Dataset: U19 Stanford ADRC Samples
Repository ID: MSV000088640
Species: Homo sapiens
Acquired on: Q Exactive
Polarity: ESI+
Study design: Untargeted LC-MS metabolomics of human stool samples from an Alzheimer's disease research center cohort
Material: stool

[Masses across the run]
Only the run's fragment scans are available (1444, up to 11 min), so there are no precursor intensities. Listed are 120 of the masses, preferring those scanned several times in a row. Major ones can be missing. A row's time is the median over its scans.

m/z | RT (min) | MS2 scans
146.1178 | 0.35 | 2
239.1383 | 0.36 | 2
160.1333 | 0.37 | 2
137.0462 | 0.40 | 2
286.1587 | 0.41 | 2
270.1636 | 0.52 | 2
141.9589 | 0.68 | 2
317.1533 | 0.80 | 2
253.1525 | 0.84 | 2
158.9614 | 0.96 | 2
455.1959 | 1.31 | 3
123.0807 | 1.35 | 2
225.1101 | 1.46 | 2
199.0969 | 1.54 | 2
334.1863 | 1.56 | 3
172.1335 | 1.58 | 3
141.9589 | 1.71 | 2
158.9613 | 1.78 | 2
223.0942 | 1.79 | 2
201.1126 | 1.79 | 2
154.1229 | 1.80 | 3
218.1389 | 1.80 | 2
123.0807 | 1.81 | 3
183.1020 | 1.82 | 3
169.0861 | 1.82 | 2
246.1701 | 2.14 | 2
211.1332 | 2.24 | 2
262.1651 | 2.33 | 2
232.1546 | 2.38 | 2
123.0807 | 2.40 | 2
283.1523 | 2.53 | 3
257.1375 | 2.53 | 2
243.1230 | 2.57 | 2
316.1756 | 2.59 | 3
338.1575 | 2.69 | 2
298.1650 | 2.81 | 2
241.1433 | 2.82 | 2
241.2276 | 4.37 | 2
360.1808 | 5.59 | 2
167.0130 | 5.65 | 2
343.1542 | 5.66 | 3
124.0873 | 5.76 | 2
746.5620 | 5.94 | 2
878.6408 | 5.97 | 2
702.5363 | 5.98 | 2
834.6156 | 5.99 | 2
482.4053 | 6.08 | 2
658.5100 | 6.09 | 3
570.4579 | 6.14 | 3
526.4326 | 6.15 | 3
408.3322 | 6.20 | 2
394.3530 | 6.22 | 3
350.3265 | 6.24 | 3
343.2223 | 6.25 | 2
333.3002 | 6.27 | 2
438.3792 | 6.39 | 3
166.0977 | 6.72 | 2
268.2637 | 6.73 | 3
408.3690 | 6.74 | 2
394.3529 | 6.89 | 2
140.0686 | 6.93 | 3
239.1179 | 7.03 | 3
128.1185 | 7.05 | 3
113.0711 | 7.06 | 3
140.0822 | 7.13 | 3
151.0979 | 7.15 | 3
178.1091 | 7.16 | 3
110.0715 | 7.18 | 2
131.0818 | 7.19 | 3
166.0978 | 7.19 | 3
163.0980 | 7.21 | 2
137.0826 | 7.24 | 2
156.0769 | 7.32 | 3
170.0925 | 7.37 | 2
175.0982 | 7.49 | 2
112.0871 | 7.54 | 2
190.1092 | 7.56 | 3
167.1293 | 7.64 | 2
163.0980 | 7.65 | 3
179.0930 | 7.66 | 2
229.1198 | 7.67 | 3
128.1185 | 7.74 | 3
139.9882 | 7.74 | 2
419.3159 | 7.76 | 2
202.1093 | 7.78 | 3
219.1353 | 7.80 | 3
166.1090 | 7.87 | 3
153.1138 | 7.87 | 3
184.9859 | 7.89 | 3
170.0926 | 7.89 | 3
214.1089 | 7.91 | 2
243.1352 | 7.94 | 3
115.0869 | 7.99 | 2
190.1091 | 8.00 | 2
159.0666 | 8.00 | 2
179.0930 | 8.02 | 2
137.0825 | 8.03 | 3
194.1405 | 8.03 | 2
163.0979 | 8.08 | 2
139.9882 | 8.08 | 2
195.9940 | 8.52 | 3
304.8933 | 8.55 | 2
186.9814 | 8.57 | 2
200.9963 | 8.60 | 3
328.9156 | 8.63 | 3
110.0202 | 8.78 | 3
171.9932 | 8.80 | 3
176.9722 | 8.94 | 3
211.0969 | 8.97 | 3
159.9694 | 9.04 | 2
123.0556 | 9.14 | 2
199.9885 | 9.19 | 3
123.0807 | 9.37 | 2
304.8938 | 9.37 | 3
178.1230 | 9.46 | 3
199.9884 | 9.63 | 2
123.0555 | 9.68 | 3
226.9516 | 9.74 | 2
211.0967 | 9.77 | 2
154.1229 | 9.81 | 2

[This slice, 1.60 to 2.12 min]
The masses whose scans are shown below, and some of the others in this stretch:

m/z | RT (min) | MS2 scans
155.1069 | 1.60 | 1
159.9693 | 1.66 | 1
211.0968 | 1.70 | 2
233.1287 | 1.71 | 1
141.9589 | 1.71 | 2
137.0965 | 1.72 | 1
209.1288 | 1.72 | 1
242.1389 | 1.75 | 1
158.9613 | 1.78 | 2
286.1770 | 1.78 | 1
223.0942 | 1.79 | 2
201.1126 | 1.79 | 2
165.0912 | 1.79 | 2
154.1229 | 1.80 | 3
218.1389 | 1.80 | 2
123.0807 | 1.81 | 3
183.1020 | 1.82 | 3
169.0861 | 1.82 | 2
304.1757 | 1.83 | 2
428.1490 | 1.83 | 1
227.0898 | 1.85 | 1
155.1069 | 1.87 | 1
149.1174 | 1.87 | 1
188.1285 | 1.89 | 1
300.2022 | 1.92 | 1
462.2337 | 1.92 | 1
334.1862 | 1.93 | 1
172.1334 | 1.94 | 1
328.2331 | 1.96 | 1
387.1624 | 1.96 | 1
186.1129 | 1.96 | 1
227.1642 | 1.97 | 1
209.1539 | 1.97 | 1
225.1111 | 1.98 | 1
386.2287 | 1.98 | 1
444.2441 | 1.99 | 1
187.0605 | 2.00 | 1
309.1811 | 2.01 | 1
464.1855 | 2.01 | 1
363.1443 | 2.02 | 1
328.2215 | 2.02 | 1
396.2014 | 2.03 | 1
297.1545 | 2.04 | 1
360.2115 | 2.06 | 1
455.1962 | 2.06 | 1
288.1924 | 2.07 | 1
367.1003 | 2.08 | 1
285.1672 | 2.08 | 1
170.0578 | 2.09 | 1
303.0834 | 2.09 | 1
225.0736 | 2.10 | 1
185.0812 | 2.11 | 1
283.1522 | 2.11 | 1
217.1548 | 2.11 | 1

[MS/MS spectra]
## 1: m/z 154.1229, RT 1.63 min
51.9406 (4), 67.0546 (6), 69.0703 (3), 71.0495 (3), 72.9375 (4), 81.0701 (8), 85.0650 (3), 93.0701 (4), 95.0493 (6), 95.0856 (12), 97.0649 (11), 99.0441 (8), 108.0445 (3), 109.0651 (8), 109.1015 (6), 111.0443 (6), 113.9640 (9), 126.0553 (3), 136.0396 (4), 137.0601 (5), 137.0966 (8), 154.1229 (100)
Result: Losses from the precursor: NH3 to 137.0966, CH3NO to 109.1015, C2H7N to 109.0651, C3H9N to 95.0493. Likely formula C9H15NO ([M+H]+, ion C9H16NO+). Estimated probability 0.80.

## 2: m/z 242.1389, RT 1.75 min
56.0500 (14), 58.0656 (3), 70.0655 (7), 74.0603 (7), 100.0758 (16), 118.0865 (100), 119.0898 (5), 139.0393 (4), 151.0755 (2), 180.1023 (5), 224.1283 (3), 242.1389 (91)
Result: [M+H]+ of C12H19NO4; best candidate, uncertain: 3-[2-(2-methoxyphenoxy)ethylamino]propane-1,2-diol, COc1ccccc1OCCNCC(O)CO. Estimated probability 0.64. Likely class: Phenol ethers.
Ranked candidates for C12H19NO4 [M+H]+:
3-[2-(2-methoxyphenoxy)ethylamino]propane-1,2-diol, COc1ccccc1OCCNCC(O)CO: 0.64
none of these: 0.36

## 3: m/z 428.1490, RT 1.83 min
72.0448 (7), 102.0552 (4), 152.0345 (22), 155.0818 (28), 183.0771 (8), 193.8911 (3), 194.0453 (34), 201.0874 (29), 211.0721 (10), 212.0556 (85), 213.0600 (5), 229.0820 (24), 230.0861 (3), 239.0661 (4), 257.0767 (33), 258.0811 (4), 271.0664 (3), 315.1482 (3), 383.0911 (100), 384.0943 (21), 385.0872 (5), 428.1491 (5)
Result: Losses from the precursor: C2H7N to 383.0911. Low-mass fragments fit 155.0818 C7H11N2O2+, 72.0448 C3H6NO+. Tentative formulas, best first: C18H26N3O7S+ 0.66. If right, neutral C18H25N3O7S, [M+H]+.

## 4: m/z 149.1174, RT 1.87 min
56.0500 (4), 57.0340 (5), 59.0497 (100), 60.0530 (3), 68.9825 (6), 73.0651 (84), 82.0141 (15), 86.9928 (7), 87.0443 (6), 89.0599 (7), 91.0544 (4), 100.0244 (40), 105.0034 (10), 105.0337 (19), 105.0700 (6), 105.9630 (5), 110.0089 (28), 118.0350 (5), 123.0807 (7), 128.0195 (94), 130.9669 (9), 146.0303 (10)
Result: Likely formula C7H16O3 ([M+H]+, ion C7H17O3+).

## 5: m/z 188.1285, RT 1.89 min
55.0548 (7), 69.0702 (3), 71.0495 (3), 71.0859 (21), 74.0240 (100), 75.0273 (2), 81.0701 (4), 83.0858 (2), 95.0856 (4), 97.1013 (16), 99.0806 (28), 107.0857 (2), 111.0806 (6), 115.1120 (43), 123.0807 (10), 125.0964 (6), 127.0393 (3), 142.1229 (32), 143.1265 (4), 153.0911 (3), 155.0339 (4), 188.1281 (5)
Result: Losses from the precursor: CH2O2 to 142.1229. Likely 2-amino-4-oxononanoic acid, CCCCCC(=O)CC(N)C(=O)O (C9H17NO3, [M+H]+). Estimated probability 0.70. Likely class: Carboxylic acids and derivatives.
Ranked candidates for C9H17NO3 [M+H]+:
2-amino-4-oxononanoic acid, CCCCCC(=O)CC(N)C(=O)O: 0.70
none of these: 0.30

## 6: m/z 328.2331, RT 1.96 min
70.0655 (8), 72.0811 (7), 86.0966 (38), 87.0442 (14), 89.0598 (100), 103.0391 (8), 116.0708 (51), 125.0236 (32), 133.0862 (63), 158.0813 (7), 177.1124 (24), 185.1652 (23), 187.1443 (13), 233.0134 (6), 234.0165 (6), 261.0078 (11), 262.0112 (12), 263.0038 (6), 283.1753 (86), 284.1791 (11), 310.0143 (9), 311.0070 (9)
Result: Losses from the precursor: C2H7N to 283.1753. Best ion formula, uncertain: C14H34NO7+. Estimated probability 0.70.

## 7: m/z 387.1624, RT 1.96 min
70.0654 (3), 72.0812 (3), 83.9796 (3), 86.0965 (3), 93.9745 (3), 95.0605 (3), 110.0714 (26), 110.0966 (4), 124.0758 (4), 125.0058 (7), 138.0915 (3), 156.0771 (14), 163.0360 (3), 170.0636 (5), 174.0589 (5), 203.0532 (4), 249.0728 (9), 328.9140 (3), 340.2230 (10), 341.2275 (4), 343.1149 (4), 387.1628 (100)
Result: Low-mass fragments fit 156.0771 C6H10N3O2+, 124.0758 C7H10NO+, 110.0966 C7H12N+, 110.0714 C5H8N3+, 72.0812 C4H10N+.

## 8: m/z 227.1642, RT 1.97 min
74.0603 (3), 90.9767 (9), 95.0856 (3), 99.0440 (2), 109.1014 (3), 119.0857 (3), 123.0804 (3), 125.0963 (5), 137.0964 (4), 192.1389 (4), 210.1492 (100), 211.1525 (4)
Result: Likely formula C13H22O3 ([M+H]+, ion C13H23O3+). Much of the strong signal is not assigned to this ion.

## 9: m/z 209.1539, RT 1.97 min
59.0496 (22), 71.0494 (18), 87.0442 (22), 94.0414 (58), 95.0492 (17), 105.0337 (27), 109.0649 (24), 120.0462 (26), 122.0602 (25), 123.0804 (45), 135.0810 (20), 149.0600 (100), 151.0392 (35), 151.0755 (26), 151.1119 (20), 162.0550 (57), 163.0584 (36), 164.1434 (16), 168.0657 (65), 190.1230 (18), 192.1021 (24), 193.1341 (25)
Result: Best ion formula, uncertain: C13H21O2+.

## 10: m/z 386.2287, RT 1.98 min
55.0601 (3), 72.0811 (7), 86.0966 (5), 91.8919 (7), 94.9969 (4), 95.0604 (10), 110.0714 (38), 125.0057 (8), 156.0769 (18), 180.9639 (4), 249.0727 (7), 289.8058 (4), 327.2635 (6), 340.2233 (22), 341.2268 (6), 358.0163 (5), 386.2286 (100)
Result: Losses from the precursor: CH2O2 to 340.2233. Best ion formula, uncertain: C18H32N3O6+. Estimated probability 0.87. Likely class: Carboxylic acids and derivatives. A better scan would help confirm this.

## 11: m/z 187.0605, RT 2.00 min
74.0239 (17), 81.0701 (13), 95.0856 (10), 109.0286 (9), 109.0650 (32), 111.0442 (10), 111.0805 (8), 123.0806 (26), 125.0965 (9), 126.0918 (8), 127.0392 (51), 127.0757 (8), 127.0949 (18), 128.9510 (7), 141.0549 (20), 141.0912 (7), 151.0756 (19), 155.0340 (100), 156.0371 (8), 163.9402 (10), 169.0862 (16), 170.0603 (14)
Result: Losses from the precursor: CH4O to 155.0340, CH2O2 to 141.0549, C2H4O2 to 127.0392. Likely formula C8H10O5 ([M+H]+, ion C8H11O5+). Estimated probability 0.80.

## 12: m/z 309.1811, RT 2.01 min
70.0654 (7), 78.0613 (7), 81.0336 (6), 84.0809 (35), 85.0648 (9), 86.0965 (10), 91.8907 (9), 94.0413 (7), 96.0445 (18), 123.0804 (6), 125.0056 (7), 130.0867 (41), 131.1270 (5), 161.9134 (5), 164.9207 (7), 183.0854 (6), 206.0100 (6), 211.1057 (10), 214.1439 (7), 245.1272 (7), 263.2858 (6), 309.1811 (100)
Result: Likely formula C16H24N2O4 ([M+H]+, ion C16H25N2O4+). Estimated probability 0.72.

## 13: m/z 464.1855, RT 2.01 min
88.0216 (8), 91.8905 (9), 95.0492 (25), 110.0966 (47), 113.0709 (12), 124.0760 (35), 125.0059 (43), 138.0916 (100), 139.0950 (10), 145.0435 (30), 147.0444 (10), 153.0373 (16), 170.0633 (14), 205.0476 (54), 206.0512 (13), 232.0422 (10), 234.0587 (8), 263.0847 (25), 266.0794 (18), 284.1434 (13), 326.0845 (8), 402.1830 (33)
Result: Best ion formula, uncertain: C22H30N3O6S+. Estimated probability 0.63.

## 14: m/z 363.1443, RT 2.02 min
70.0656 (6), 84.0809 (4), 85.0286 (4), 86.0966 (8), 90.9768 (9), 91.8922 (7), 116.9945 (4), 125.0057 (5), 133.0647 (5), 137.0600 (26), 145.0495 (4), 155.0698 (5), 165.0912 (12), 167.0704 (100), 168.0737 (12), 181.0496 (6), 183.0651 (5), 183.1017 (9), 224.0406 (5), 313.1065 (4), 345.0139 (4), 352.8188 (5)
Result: Likely formula C19H22O7 ([M+H]+, ion C19H23O7+). Estimated probability 0.75.

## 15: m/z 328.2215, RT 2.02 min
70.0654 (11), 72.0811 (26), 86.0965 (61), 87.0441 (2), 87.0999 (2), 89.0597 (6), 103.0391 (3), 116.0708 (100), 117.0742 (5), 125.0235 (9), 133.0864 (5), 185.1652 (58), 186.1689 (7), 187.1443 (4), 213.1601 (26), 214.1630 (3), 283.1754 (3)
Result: Low-mass fragments fit 125.0235 C6H5O3+, 116.0708 C5H10NO2+, 86.0965 C5H12N+, 72.0811 C4H10N+, 70.0654 C4H8N+.

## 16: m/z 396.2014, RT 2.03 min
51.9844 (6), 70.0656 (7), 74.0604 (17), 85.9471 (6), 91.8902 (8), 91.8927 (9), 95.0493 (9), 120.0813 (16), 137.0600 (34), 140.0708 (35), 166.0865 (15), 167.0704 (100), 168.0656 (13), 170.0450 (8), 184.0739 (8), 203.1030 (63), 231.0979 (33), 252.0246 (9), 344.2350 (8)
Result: Best ion formula, uncertain: C20H30NO7+. Estimated probability 0.81.

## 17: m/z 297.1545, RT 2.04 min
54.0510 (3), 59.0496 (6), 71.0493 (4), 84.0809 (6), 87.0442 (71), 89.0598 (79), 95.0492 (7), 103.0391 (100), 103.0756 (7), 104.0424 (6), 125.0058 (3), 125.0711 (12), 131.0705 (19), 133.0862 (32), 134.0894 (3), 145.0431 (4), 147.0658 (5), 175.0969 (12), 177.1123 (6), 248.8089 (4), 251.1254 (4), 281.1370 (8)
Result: Likely magnesium adduct ion: MgC17H23NO2+. Estimated probability 0.78.

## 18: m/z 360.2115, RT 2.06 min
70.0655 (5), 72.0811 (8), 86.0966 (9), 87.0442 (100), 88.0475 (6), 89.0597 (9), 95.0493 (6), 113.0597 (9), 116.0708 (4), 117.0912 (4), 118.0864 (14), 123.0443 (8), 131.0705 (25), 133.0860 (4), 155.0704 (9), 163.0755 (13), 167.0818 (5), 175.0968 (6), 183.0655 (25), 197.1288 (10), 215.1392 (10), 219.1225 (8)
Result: Low-mass fragments fit 155.0704 C8H11O3+, 131.0705 C6H11O3+, 118.0864 C5H12NO2+, 87.0442 C4H7O2+, 86.0966 C5H12N+.

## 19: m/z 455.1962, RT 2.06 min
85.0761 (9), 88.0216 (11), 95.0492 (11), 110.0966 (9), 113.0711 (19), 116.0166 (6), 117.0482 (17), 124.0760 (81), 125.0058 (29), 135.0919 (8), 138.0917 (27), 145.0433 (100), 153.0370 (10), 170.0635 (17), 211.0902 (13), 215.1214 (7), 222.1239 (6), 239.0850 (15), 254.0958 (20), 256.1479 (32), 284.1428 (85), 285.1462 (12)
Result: Low-mass fragments fit 138.0917 C8H12NO+, 124.0760 C7H10NO+, 113.0711 C5H9N2O+, 95.0492 C6H7O+, 85.0761 C4H9N2+. Tentative formulas, best first: C20H31N4O6S+ 0.49.

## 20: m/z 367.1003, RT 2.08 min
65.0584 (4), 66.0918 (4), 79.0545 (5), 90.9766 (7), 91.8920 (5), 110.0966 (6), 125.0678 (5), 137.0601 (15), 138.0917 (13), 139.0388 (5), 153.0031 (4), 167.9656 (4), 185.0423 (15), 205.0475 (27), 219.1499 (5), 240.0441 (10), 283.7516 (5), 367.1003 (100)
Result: Losses from the precursor: C6H10O5 to 205.0475. Best ion formula, uncertain: C15H20NaO9+. Estimated probability 0.88.

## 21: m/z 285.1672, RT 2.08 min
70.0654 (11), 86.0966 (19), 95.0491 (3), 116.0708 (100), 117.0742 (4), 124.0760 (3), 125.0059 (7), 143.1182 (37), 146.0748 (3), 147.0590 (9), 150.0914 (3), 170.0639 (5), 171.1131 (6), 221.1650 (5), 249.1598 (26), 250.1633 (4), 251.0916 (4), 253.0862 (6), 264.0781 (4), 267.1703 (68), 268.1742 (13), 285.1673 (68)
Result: Low-mass fragments fit 143.1182 C7H15N2O+, 86.0966 C5H12N+, 70.0654 C4H8N+.

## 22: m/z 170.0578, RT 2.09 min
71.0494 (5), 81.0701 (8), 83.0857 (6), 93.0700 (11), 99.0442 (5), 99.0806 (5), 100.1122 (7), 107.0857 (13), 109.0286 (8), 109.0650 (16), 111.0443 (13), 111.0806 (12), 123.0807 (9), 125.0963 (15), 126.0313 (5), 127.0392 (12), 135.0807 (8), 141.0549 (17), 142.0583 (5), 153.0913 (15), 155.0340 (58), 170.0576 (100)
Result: Likely formula C6H13NO2 ([M+K]+, ion C6H13KNO2+). Another ion of the same compound would help confirm this. Estimated probability 0.71.

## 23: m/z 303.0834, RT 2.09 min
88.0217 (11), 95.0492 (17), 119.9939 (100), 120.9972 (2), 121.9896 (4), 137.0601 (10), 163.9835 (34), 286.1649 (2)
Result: Best ion formula, uncertain: C12H19N2O3S2+. Estimated probability 0.51.

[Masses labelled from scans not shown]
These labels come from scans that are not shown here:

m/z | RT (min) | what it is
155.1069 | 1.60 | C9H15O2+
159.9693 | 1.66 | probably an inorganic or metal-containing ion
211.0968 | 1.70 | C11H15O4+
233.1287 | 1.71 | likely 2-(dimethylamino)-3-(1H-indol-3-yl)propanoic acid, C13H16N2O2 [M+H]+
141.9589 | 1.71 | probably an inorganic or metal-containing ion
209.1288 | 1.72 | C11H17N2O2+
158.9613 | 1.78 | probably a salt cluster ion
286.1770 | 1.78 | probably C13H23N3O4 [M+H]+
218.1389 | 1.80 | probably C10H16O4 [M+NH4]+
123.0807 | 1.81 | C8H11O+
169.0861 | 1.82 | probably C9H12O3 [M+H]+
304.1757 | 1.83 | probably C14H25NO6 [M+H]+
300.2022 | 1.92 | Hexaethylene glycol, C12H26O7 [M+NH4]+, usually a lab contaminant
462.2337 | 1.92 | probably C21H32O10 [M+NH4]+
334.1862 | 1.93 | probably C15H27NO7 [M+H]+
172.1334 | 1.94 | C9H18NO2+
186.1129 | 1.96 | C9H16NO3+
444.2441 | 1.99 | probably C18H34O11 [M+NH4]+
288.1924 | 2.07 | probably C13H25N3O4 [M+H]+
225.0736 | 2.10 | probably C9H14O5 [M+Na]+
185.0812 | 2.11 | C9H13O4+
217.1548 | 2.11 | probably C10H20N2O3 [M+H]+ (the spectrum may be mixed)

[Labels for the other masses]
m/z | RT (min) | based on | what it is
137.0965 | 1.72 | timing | probably [M+H-NH3]+ of the molecule that gives 154.1229 (C9H15NO)
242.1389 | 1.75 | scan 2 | tentatively 3-[2-(2-methoxyphenoxy)ethylamino]propane-1,2-diol, C12H19NO4 [M+H]+
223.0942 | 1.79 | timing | probably [M+Na]+ of the molecule that gives 218.1389 (C10H16O4)
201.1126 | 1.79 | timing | probably [M+H]+ of the molecule that gives 218.1389 (C10H16O4)
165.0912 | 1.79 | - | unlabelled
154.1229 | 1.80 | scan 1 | probably C9H15NO [M+H]+
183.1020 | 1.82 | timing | probably [M+H-H2O]+ of the molecule that gives 218.1389 (C10H16O4)
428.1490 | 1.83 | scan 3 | unlabelled
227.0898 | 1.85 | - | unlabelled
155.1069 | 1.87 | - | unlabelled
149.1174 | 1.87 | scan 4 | probably C7H16O3 [M+H]+
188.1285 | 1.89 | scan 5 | likely 2-amino-4-oxononanoic acid, C9H17NO3 [M+H]+
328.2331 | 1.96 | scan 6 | tentatively C14H34NO7+
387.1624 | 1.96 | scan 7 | unlabelled
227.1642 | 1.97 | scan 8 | probably C13H22O3 [M+H]+ (the spectrum may be mixed)
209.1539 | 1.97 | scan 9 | tentatively C13H21O2+
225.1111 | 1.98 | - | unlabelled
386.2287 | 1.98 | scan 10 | tentatively C18H32N3O6+
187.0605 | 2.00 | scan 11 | probably C8H10O5 [M+H]+
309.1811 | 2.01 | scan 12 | probably C16H24N2O4 [M+H]+
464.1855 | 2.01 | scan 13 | tentatively C22H30N3O6S+
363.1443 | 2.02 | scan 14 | probably C19H22O7 [M+H]+
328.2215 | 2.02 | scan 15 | unlabelled
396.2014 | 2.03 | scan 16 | tentatively C20H30NO7+
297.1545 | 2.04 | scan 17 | probably a magnesium adduct ion
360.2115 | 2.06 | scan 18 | unlabelled
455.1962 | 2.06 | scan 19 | unlabelled
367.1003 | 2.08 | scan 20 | tentatively C15H20NaO9+
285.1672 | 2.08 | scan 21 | unlabelled
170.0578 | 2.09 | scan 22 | probably C6H13NO2 [M+K]+
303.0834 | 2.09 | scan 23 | tentatively C12H19N2O3S2+
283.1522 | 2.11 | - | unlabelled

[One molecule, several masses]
- At 1.80 min, 2 masses probably come from one molecule, C9H15NO: 154.1229 [M+H]+ and 137.0965 [M+H-NH3]+.
- At 1.80 min, 4 masses probably come from one molecule, C10H16O4: 218.1389 [M+NH4]+, 201.1126 [M+H]+, 223.0942 [M+Na]+ and 183.1020 [M+H-H2O]+.